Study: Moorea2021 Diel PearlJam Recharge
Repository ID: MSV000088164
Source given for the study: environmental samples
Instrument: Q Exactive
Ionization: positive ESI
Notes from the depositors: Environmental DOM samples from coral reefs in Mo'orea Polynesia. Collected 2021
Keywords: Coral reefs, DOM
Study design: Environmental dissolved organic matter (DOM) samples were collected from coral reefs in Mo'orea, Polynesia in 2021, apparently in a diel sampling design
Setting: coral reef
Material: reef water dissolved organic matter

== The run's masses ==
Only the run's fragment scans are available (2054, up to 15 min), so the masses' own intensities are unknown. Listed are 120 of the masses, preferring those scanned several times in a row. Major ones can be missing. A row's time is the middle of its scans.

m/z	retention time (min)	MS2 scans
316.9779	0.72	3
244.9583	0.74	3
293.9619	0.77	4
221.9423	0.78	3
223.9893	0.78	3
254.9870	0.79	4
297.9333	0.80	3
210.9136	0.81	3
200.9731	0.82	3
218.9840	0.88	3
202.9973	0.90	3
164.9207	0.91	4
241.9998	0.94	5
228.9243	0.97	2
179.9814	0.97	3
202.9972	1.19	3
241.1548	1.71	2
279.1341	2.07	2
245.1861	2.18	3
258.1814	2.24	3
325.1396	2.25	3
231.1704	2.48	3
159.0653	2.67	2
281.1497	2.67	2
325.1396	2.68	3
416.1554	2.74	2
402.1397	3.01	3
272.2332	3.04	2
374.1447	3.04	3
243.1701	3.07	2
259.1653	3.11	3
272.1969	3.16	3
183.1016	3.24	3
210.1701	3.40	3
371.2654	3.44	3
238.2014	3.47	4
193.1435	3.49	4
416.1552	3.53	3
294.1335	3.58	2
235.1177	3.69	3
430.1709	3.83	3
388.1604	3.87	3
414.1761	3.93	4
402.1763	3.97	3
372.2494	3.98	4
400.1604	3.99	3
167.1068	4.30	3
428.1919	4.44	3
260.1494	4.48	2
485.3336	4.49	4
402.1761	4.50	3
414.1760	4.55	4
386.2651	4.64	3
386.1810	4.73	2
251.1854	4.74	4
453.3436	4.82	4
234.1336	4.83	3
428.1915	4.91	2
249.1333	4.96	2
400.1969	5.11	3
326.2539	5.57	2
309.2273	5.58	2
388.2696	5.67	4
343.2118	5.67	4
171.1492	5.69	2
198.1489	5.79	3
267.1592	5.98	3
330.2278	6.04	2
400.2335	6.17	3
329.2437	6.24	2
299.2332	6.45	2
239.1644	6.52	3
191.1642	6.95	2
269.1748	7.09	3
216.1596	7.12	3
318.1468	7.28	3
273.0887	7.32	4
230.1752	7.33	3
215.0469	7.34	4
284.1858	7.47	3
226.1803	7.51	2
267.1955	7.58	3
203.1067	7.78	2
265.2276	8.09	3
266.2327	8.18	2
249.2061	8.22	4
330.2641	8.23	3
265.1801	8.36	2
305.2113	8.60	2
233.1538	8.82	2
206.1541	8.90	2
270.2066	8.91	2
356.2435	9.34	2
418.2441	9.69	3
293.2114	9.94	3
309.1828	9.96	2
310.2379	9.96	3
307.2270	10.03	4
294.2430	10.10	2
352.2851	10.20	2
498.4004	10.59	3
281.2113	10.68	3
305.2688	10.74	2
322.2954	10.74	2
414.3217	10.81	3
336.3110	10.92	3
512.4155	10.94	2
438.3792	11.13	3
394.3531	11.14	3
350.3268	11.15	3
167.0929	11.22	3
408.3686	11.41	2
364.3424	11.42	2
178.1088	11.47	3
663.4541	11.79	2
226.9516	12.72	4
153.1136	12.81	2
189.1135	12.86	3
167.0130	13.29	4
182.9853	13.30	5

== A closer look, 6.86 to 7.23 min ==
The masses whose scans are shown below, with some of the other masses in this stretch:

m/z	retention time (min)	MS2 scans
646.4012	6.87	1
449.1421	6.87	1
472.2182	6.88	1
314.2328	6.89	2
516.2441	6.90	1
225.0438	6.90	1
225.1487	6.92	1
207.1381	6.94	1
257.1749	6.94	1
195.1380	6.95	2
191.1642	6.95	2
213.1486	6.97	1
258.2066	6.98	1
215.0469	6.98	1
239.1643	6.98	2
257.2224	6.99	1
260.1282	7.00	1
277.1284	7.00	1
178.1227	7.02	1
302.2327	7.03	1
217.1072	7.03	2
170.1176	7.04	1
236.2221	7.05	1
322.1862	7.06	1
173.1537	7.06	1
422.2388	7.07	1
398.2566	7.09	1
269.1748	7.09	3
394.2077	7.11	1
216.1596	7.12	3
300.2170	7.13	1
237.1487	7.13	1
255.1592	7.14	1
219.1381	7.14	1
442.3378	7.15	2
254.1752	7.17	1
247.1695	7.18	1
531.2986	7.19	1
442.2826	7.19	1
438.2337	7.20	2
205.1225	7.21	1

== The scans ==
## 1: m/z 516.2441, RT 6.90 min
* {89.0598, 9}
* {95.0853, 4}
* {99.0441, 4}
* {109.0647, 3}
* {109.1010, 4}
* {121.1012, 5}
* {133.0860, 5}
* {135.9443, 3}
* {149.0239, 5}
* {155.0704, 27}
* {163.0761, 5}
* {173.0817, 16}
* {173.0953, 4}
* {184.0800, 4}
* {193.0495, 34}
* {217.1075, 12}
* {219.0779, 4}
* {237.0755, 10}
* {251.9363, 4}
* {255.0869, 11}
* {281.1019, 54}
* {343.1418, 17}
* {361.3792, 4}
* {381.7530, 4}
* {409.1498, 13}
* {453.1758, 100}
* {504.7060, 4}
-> Likely formula C24H34O11 ([M+NH4]+, ion C24H38NO11+). (p = 0.77).
Peaks: 453.1758: C22H29O10+; 281.1019: C14H17O6+; 255.0869: C12H15O6+; 237.0755: C12H13O5+; 217.1075: C10H17O5+; 193.0495: C10H9O4+; 173.0817: C8H13O4+; 163.0761: C10H11O2+; 155.0704: C8H11O3+; 149.0239: C8H5O3+; 133.0860: C6H13O3+; 121.1012: C9H13+; 109.1010: C8H13+; 99.0441: C5H7O2+; 95.0853: C7H11+; 89.0598: C4H9O2+

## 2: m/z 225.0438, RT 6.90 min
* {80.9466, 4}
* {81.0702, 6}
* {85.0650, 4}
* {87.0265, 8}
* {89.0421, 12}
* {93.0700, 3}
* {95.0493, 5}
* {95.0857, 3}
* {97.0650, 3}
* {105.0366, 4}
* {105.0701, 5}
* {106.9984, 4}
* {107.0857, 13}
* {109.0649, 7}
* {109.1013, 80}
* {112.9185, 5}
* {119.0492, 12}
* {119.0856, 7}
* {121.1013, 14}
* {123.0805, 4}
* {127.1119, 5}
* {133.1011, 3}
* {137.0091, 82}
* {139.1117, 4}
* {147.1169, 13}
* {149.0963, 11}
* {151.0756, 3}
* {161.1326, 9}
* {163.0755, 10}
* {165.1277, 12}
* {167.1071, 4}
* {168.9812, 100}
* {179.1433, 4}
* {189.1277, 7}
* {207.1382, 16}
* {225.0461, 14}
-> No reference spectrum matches. Formula: undetermined. Neutral losses: C4H8 to 168.9812. Small ions: 109.0649 C7H9O+, 81.0702 C6H9+.

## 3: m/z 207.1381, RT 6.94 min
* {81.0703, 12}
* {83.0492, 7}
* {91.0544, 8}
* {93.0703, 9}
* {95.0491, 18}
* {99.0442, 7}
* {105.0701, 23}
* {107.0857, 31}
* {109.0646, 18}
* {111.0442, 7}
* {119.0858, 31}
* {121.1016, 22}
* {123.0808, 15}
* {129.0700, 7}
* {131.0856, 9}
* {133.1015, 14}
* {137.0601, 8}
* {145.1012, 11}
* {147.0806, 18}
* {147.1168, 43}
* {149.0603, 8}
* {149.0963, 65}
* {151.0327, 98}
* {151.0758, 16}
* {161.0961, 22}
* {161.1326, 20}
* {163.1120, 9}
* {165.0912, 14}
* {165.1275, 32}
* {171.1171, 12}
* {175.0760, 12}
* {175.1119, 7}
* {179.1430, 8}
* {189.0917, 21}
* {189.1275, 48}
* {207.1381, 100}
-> The ion is C13H19O2+. (p = 1.00).
Peaks: 207.1381: C13H19O2+ (precursor); 189.1275: C13H17O+; 179.1430: C12H19O+; 175.1119: C12H15O+; 171.1171: C13H15+; 165.1275: C11H17O+; 165.0912: C10H13O2+; 163.1120: C11H15O+; 161.1326: C12H17+; 161.0961: C11H13O+; 151.0758: C9H11O2+; 149.0963: C10H13O+; 149.0603: C9H9O2+; 147.1168: C11H15+; 147.0806: C10H11O+; 145.1012: C11H13+; 137.0601: C8H9O2+; 133.1015: C10H13+; 131.0856: C10H11+; 129.0700: C10H9+; 123.0808: C8H11O+; 121.1016: C9H13+; 119.0858: C9H11+; 111.0442: C6H7O2+; 109.0646: C7H9O+; 107.0857: C8H11+; 105.0701: C8H9+; 99.0442: C5H7O2+; 95.0491: C6H7O+; 93.0703: C7H9+; 91.0544: C7H7+; 83.0492: C5H7O+; 81.0703: C6H9+

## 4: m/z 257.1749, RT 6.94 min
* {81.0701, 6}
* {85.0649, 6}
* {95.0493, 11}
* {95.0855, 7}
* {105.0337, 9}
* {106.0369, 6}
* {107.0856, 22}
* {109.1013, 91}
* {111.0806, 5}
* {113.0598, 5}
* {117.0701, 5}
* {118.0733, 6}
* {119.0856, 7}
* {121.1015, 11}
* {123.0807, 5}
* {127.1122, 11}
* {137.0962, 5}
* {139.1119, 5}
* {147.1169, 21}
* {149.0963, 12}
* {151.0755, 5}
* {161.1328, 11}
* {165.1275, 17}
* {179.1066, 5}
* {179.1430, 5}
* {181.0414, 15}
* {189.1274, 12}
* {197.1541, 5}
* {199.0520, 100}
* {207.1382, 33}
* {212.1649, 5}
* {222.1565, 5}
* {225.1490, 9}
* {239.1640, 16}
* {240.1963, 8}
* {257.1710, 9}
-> Likely formula C14H24O4 ([M+H]+, ion C14H25O4+). (p = 0.88).
Peaks: 239.1640: C14H23O3+; 225.1490: C13H21O3+; 207.1382: C13H19O2+; 197.1541: C12H21O2+; 189.1274: C13H17O+; 179.1430: C12H19O+; 179.1066: C11H15O2+; 165.1275: C11H17O+; 161.1328: C12H17+; 147.1169: C11H15+; 139.1119: C9H15O+; 137.0962: C9H13O+; 127.1122: C8H15O+; 123.0807: C8H11O+; 121.1015: C9H13+; 119.0856: C9H11+; 117.0701: C9H9+; 113.0598: C6H9O2+; 111.0806: C7H11O+; 109.1013: C8H13+; 107.0856: C8H11+; 105.0337: C7H5O+; 95.0855: C7H11+; 95.0493: C6H7O+; 85.0649: C5H9O+; 81.0701: C6H9+

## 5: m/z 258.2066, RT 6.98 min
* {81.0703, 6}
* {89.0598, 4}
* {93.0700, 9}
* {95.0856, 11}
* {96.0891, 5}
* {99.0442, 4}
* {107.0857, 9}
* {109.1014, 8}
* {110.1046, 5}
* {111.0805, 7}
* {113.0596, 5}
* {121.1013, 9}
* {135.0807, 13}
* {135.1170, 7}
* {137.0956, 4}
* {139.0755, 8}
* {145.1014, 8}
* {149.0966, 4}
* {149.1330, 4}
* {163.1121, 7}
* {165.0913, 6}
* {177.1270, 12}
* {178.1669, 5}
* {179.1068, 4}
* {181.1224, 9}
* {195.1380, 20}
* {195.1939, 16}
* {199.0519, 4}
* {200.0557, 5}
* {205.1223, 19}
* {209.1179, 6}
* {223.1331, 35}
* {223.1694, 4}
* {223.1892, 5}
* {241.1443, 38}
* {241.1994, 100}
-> Best ion formula, uncertain: C14H28NO3+. Some main peaks are unassigned, so the spectrum may be mixed.

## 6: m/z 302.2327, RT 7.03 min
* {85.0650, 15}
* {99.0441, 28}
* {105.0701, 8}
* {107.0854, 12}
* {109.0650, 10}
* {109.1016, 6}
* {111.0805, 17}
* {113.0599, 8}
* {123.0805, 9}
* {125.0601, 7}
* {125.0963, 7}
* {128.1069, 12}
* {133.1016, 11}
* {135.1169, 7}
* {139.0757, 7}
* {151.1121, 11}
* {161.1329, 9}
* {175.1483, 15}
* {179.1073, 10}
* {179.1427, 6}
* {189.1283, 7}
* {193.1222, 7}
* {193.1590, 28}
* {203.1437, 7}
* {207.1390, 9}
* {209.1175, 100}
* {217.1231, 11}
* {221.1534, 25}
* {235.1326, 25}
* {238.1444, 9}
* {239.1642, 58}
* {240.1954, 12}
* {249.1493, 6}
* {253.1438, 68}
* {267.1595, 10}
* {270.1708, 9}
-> Best ion formula, uncertain: C16H32NO4+. A better scan would help confirm this. (p = 0.82).
Peaks: 240.1954: C14H26NO2+; 239.1642: C14H23O3+; 221.1534: C14H21O2+; 207.1390: C13H19O2+; 203.1437: C14H19O+; 193.1590: C13H21O+; 189.1283: C13H17O+; 175.1483: C13H19+; 161.1329: C12H17+; 151.1121: C10H15O+; 139.0757: C8H11O2+; 135.1169: C10H15+; 133.1016: C10H13+; 128.1069: C7H14NO+; 125.0963: C8H13O+; 125.0601: C7H9O2+; 123.0805: C8H11O+; 113.0599: C6H9O2+; 111.0805: C7H11O+; 109.1016: C8H13+; 109.0650: C7H9O+; 107.0854: C8H11+; 105.0701: C8H9+; 99.0441: C5H7O2+; 85.0650: C5H9O+

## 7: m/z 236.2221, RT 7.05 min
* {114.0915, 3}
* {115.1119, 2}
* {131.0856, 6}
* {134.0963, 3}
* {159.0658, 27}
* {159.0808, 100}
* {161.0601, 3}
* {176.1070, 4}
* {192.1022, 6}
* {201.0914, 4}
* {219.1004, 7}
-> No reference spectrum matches. Formula: undetermined.

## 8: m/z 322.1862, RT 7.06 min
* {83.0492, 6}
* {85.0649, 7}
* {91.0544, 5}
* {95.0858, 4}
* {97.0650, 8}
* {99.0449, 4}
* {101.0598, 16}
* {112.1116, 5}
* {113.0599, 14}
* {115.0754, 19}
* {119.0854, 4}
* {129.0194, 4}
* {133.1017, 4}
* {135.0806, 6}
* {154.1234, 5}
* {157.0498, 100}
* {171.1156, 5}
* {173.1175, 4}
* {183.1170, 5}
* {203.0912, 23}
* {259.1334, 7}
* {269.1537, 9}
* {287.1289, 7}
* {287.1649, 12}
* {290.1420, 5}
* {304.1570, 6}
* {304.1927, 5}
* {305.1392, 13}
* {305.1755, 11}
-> Likely formula C14H24O7 ([M+NH4]+, ion C14H28NO7+). (p = 0.88).
Peaks: 203.0912: C9H15O5+; 157.0498: C7H9O4+; 154.1234: C9H16NO+; 135.0806: C9H11O+; 119.0854: C9H11+; 115.0754: C6H11O2+; 113.0599: C6H9O2+; 101.0598: C5H9O2+; 99.0449: C5H7O2+; 97.0650: C6H9O+; 95.0858: C7H11+; 91.0544: C7H7+; 85.0649: C5H9O+; 83.0492: C5H7O+

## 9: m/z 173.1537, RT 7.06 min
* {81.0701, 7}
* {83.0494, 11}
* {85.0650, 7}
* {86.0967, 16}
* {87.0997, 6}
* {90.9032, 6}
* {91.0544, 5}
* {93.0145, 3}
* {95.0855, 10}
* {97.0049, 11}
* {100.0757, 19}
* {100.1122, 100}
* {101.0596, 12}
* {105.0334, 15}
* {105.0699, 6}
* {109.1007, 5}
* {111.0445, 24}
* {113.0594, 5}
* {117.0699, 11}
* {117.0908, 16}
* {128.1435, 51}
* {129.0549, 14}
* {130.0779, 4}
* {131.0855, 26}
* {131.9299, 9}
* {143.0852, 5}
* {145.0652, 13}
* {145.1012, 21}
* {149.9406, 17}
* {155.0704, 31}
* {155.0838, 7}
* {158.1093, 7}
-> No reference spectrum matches. Formula: undetermined. Neutral losses: C4H8 to 117.0908. Small ions: 128.1435 C8H18N+, 117.0908 C6H13O2+, 101.0596 C5H9O2+, 100.1122 C6H14N+, 100.0757 C5H10NO+, 85.0650 C5H9O+.

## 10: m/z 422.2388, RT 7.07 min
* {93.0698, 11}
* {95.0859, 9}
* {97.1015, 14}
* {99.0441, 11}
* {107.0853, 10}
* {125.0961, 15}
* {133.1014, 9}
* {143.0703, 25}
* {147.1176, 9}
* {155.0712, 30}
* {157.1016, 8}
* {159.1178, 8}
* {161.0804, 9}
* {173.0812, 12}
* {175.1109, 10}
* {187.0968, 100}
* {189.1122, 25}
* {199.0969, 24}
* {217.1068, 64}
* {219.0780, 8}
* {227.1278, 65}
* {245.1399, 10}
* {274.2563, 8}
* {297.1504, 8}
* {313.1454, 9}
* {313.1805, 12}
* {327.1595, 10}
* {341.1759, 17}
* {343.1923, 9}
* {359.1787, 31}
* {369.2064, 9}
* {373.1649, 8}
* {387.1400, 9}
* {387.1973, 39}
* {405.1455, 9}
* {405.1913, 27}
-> Likely formula C19H32O9 ([M+NH4]+, ion C19H36NO9+). A better scan would help confirm this. (p = 0.92).
Peaks: 227.1278: C12H19O4+; 217.1068: C10H17O5+; 199.0969: C10H15O4+; 189.1122: C9H17O4+; 187.0968: C9H15O4+; 173.0812: C8H13O4+; 161.0804: C7H13O4+; 159.1178: C12H15+; 157.1016: C12H13+; 155.0712: C8H11O3+; 147.1176: C11H15+; 143.0703: C7H11O3+; 133.1014: C10H13+; 125.0961: C8H13O+; 107.0853: C8H11+; 99.0441: C5H7O2+; 97.1015: C7H13+; 95.0859: C7H11+; 93.0698: C7H9+

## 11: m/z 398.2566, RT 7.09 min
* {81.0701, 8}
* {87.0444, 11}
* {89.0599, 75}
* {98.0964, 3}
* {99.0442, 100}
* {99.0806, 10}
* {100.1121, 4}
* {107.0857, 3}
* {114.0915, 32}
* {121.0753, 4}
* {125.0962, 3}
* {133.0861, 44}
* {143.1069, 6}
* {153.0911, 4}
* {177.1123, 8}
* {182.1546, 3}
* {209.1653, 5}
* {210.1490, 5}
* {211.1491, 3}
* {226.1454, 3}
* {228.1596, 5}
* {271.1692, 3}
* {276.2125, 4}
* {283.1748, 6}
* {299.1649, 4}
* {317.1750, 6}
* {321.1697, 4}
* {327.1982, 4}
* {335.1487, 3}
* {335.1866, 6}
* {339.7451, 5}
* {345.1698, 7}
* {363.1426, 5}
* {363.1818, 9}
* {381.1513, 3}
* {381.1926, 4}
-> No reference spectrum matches. Formula: undetermined. Small ions: 143.1069 C8H15O2+, 133.0861 C6H13O3+, 114.0915 C6H12NO+, 99.0806 C6H11O+, 99.0442 C5H7O2+, 89.0599 C4H9O2+, 87.0444 C4H7O2+, 81.0701 C6H9+. Often a marker: 133.0861 (polyethylene glycol unit), 89.0599 (polyethylene glycol unit); isomers are possible.

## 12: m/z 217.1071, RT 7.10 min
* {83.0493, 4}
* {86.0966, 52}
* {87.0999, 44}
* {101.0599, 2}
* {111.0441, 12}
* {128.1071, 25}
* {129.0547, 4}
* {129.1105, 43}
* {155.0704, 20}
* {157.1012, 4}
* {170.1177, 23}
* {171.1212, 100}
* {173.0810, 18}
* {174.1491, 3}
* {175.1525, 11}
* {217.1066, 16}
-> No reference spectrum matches. Formula: undetermined. Small ions: 173.0810 C8H13O4+, 155.0704 C8H11O3+, 111.0441 C6H7O2+, 86.0966 C5H12N+. Often a marker: 86.0966 (leucine or isoleucine immonium); isomers are possible.

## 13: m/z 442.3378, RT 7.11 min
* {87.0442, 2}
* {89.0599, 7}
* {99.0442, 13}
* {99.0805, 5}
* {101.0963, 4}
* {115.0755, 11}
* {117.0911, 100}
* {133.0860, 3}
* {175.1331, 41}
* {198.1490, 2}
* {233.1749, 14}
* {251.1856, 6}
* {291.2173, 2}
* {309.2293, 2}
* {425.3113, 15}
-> Likely PPG (7), CC(O)COC(C)COC(C)COC(C)COC(C)COC(C)COC(C)CO (C21H44O8, [M+NH4]+). (p = 0.75).
Peaks: 425.3113: C21H45O8+; 251.1856: C12H27O5+; 233.1749: C12H25O4+; 175.1331: C9H19O3+; 117.0911: C6H13O2+; 115.0755: C6H11O2+; 99.0805: C6H11O+; 99.0442: C5H7O2+; 89.0599: C4H9O2+ from *COC(C)CO
Candidates for C21H44O8 [M+NH4]+, with the chance of each: PPG (7), CC(O)COC(C)COC(C)COC(C)COC(C)COC(C)COC(C)CO, p=0.75; CC(O)COCC(C)OCC(C)OCC(C)OCC(C)OCC(C)OCC(C)O, p=0.04; not listed, p=0.21

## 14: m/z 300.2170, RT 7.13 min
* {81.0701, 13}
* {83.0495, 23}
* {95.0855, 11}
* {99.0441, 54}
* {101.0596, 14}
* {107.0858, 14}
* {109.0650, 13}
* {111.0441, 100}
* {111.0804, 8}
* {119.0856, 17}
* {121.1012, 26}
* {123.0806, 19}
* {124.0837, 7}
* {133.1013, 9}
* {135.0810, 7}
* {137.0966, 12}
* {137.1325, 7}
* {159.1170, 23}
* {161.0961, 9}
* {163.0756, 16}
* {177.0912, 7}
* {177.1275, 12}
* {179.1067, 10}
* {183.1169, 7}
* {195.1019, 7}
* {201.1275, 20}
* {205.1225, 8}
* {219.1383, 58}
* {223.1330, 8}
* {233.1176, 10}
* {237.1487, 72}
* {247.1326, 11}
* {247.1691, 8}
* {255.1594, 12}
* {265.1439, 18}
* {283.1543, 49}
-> Likely formula C16H26O4 ([M+NH4]+, ion C16H30NO4+). (p = 0.86).
Peaks: 255.1594: C14H23O4+; 247.1691: C16H23O2+; 237.1487: C14H21O3+; 223.1330: C13H19O3+; 219.1383: C14H19O2+; 205.1225: C13H17O2+; 201.1275: C14H17O+; 183.1169: C14H15+; 163.0756: C10H11O2+; 161.0961: C11H13O+; 159.1170: C12H15+; 137.1325: C10H17+; 137.0966: C9H13O+; 135.0810: C9H11O+; 133.1013: C10H13+; 123.0806: C8H11O+; 121.1012: C9H13+; 119.0856: C9H11+; 111.0804: C7H11O+; 111.0441: C6H7O2+; 109.0650: C7H9O+; 107.0858: C8H11+; 101.0596: C5H9O2+; 99.0441: C5H7O2+; 95.0855: C7H11+; 83.0495: C5H7O+; 81.0701: C6H9+

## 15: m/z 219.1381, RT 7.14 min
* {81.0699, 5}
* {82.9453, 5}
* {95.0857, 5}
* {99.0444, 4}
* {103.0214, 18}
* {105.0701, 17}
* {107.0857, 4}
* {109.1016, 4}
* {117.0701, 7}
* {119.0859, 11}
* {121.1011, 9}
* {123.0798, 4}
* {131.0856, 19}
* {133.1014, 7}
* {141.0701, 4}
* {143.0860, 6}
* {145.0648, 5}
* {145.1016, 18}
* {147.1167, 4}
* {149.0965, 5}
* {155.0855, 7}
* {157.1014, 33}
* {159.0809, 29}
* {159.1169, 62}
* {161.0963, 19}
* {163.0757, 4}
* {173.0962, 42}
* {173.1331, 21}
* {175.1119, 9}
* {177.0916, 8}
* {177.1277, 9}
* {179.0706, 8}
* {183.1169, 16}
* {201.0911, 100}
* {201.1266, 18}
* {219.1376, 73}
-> The ion is C14H19O2+. (p = 1.00).
Peaks: 219.1376: C14H19O2+ (precursor); 183.1169: C14H15+; 177.1277: C12H17O+; 177.0916: C11H13O2+; 175.1119: C12H15O+; 173.1331: C13H17+; 173.0962: C12H13O+; 161.0963: C11H13O+; 159.1169: C12H15+; 159.0809: C11H11O+; 157.1014: C12H13+; 155.0855: C12H11+; 149.0965: C10H13O+; 145.1016: C11H13+; 145.0648: C10H9O+; 143.0860: C11H11+; 133.1014: C10H13+; 131.0856: C10H11+; 121.1011: C9H13+; 119.0859: C9H11+; 117.0701: C9H9+; 109.1016: C8H13+; 107.0857: C8H11+; 105.0701: C8H9+; 99.0444: C5H7O2+; 95.0857: C7H11+; 81.0699: C6H9+

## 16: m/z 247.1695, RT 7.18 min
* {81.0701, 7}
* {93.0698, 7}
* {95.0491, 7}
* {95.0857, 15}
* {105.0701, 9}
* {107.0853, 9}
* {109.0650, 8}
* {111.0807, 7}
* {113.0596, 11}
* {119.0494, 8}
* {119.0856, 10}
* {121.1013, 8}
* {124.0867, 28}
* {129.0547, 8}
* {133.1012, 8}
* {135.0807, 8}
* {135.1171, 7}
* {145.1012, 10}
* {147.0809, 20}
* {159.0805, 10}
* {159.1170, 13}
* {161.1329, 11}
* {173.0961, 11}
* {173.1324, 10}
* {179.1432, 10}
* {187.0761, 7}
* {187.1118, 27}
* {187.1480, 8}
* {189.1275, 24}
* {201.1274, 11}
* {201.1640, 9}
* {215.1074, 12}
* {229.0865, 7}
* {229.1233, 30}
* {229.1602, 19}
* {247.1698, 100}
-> Elutes with scan 14, and the two masses fit one molecule, C16H26O4, as [M+NH4]+ there and [M+H-2H2O]+ here. The ion is then C16H23O2+.
Peaks: 247.1698: C16H23O2+ (precursor); 201.1640: C15H21+; 201.1274: C14H17O+; 189.1275: C13H17O+; 187.1480: C14H19+; 187.1118: C13H15O+; 179.1432: C12H19O+; 173.1324: C13H17+; 173.0961: C12H13O+; 161.1329: C12H17+; 159.1170: C12H15+; 159.0805: C11H11O+; 147.0809: C10H11O+; 145.1012: C11H13+; 135.1171: C10H15+; 135.0807: C9H11O+; 133.1012: C10H13+; 121.1013: C9H13+; 119.0856: C9H11+; 119.0494: C8H7O+; 113.0596: C6H9O2+; 111.0807: C7H11O+; 109.0650: C7H9O+; 107.0853: C8H11+; 105.0701: C8H9+; 95.0857: C7H11+; 95.0491: C6H7O+; 93.0698: C7H9+; 81.0701: C6H9+

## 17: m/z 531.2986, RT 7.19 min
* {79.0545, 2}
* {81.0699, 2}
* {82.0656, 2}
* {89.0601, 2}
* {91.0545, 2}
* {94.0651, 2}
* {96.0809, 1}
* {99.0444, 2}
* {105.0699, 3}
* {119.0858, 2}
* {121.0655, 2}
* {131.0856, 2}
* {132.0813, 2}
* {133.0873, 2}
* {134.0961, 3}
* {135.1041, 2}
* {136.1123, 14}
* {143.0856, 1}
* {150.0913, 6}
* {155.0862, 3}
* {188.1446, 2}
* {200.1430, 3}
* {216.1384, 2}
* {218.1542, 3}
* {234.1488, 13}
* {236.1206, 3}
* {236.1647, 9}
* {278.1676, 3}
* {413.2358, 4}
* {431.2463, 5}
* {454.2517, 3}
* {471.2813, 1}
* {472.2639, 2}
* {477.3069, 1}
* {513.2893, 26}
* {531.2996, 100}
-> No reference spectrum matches. Candidate ion formulas, none certain: C30H44ClN2O4+, score 0.21. Neutral losses: H2O to 513.2893. Small ions: 155.0862 C12H11+, 150.0913 C9H12NO+, 143.0856 C11H11+, 136.1123 C9H14N+, 134.0961 C9H12N+, 132.0813 C9H10N+, 131.0856 C10H11+, 119.0858 C9H11+, 105.0699 C8H9+, 99.0444 C5H7O2+, 96.0809 C6H10N+, 94.0651 C6H8N+, 91.0545 C7H7+, 89.0601 C4H9O2+, 82.0656 C5H8N+, 81.0699 C6H9+, 79.0545 C6H7+.

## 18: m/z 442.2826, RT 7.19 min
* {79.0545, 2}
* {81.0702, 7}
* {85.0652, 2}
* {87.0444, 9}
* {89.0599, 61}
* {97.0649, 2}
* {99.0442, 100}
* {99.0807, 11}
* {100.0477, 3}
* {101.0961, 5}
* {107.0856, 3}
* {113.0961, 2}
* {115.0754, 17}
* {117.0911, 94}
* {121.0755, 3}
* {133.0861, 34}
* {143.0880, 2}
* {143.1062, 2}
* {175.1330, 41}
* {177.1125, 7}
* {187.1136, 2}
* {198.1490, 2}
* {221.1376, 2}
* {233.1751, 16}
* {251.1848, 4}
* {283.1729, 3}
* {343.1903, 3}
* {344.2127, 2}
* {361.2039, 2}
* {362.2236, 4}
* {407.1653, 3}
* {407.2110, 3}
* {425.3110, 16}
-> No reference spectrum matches. Formula: undetermined. Small ions: 133.0861 C6H13O3+, 117.0911 C6H13O2+, 115.0754 C6H11O2+, 99.0807 C6H11O+, 99.0442 C5H7O2+, 89.0599 C4H9O2+, 87.0444 C4H7O2+, 81.0702 C6H9+. Often a marker: 133.0861 (polyethylene glycol unit), 89.0599 (polyethylene glycol unit); isomers are possible.

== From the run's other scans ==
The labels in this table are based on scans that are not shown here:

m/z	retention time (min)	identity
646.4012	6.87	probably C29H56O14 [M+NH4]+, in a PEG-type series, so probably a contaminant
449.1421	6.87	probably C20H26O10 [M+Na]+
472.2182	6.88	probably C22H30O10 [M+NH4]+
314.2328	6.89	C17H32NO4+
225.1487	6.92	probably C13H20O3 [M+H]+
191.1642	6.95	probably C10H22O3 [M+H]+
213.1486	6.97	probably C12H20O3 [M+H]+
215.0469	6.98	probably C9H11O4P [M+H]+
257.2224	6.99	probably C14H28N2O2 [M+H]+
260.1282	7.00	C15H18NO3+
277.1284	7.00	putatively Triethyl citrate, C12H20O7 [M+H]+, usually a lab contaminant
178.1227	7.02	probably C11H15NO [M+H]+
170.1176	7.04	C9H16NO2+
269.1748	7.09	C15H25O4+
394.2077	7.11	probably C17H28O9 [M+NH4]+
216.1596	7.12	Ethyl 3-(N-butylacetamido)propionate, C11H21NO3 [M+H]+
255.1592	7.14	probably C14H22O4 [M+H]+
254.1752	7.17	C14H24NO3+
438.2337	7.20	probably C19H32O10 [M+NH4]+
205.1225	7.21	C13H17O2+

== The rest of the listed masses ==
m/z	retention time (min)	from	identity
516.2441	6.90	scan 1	probably C24H34O11 [M+NH4]+
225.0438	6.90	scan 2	no label
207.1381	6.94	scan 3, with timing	probably [M+H-H2O]+ of the molecule that gives 225.1487 (C13H20O3)
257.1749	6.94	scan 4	probably C14H24O4 [M+H]+
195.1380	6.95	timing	probably [M+H-H2O]+ of the molecule that gives 213.1486 (C12H20O3)
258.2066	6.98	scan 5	tentatively C14H28NO3+ (the spectrum may be mixed)
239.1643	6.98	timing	probably [M+H-H2O]+ of the molecule that gives 257.1749 (C14H24O4)
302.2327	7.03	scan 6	tentatively C16H32NO4+
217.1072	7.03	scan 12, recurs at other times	no label (perhaps background, or a peak's tail)
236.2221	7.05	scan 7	no label
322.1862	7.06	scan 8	probably C14H24O7 [M+NH4]+
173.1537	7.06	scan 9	no label
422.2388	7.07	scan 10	probably C19H32O9 [M+NH4]+
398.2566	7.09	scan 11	no label
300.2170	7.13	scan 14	probably C16H26O4 [M+NH4]+
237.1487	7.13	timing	probably [M+H-H2O]+ of the molecule that gives 255.1592 (C14H22O4)
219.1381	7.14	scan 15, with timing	probably [M+H-2H2O]+ of the molecule that gives 255.1592 (C14H22O4)
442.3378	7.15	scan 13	likely PPG (7), C21H44O8 [M+NH4]+, usually a lab contaminant
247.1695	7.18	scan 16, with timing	probably [M+H-2H2O]+ of the molecule that gives 300.2170 (C16H26O4)
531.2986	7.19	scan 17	no label
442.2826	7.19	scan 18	no label

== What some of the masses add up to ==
- At 6.92 min, 2 masses probably come from one molecule, C13H20O3: 225.1487 [M+H]+ and 207.1381 [M+H-H2O]+.
- At 6.94 min, 2 masses probably come from one molecule, C14H24O4: 257.1749 [M+H]+ and 239.1643 [M+H-H2O]+.
- At 6.97 min, 2 masses probably come from one molecule, C12H20O3: 213.1486 [M+H]+ and 195.1380 [M+H-H2O]+.
- At 7.13 min, 2 masses probably come from one molecule, C16H26O4: 300.2170 [M+NH4]+ and 247.1695 [M+H-2H2O]+.
- At 7.14 min, 3 masses probably come from one molecule, C14H22O4: 255.1592 [M+H]+, 237.1487 [M+H-H2O]+ and 219.1381 [M+H-2H2O]+.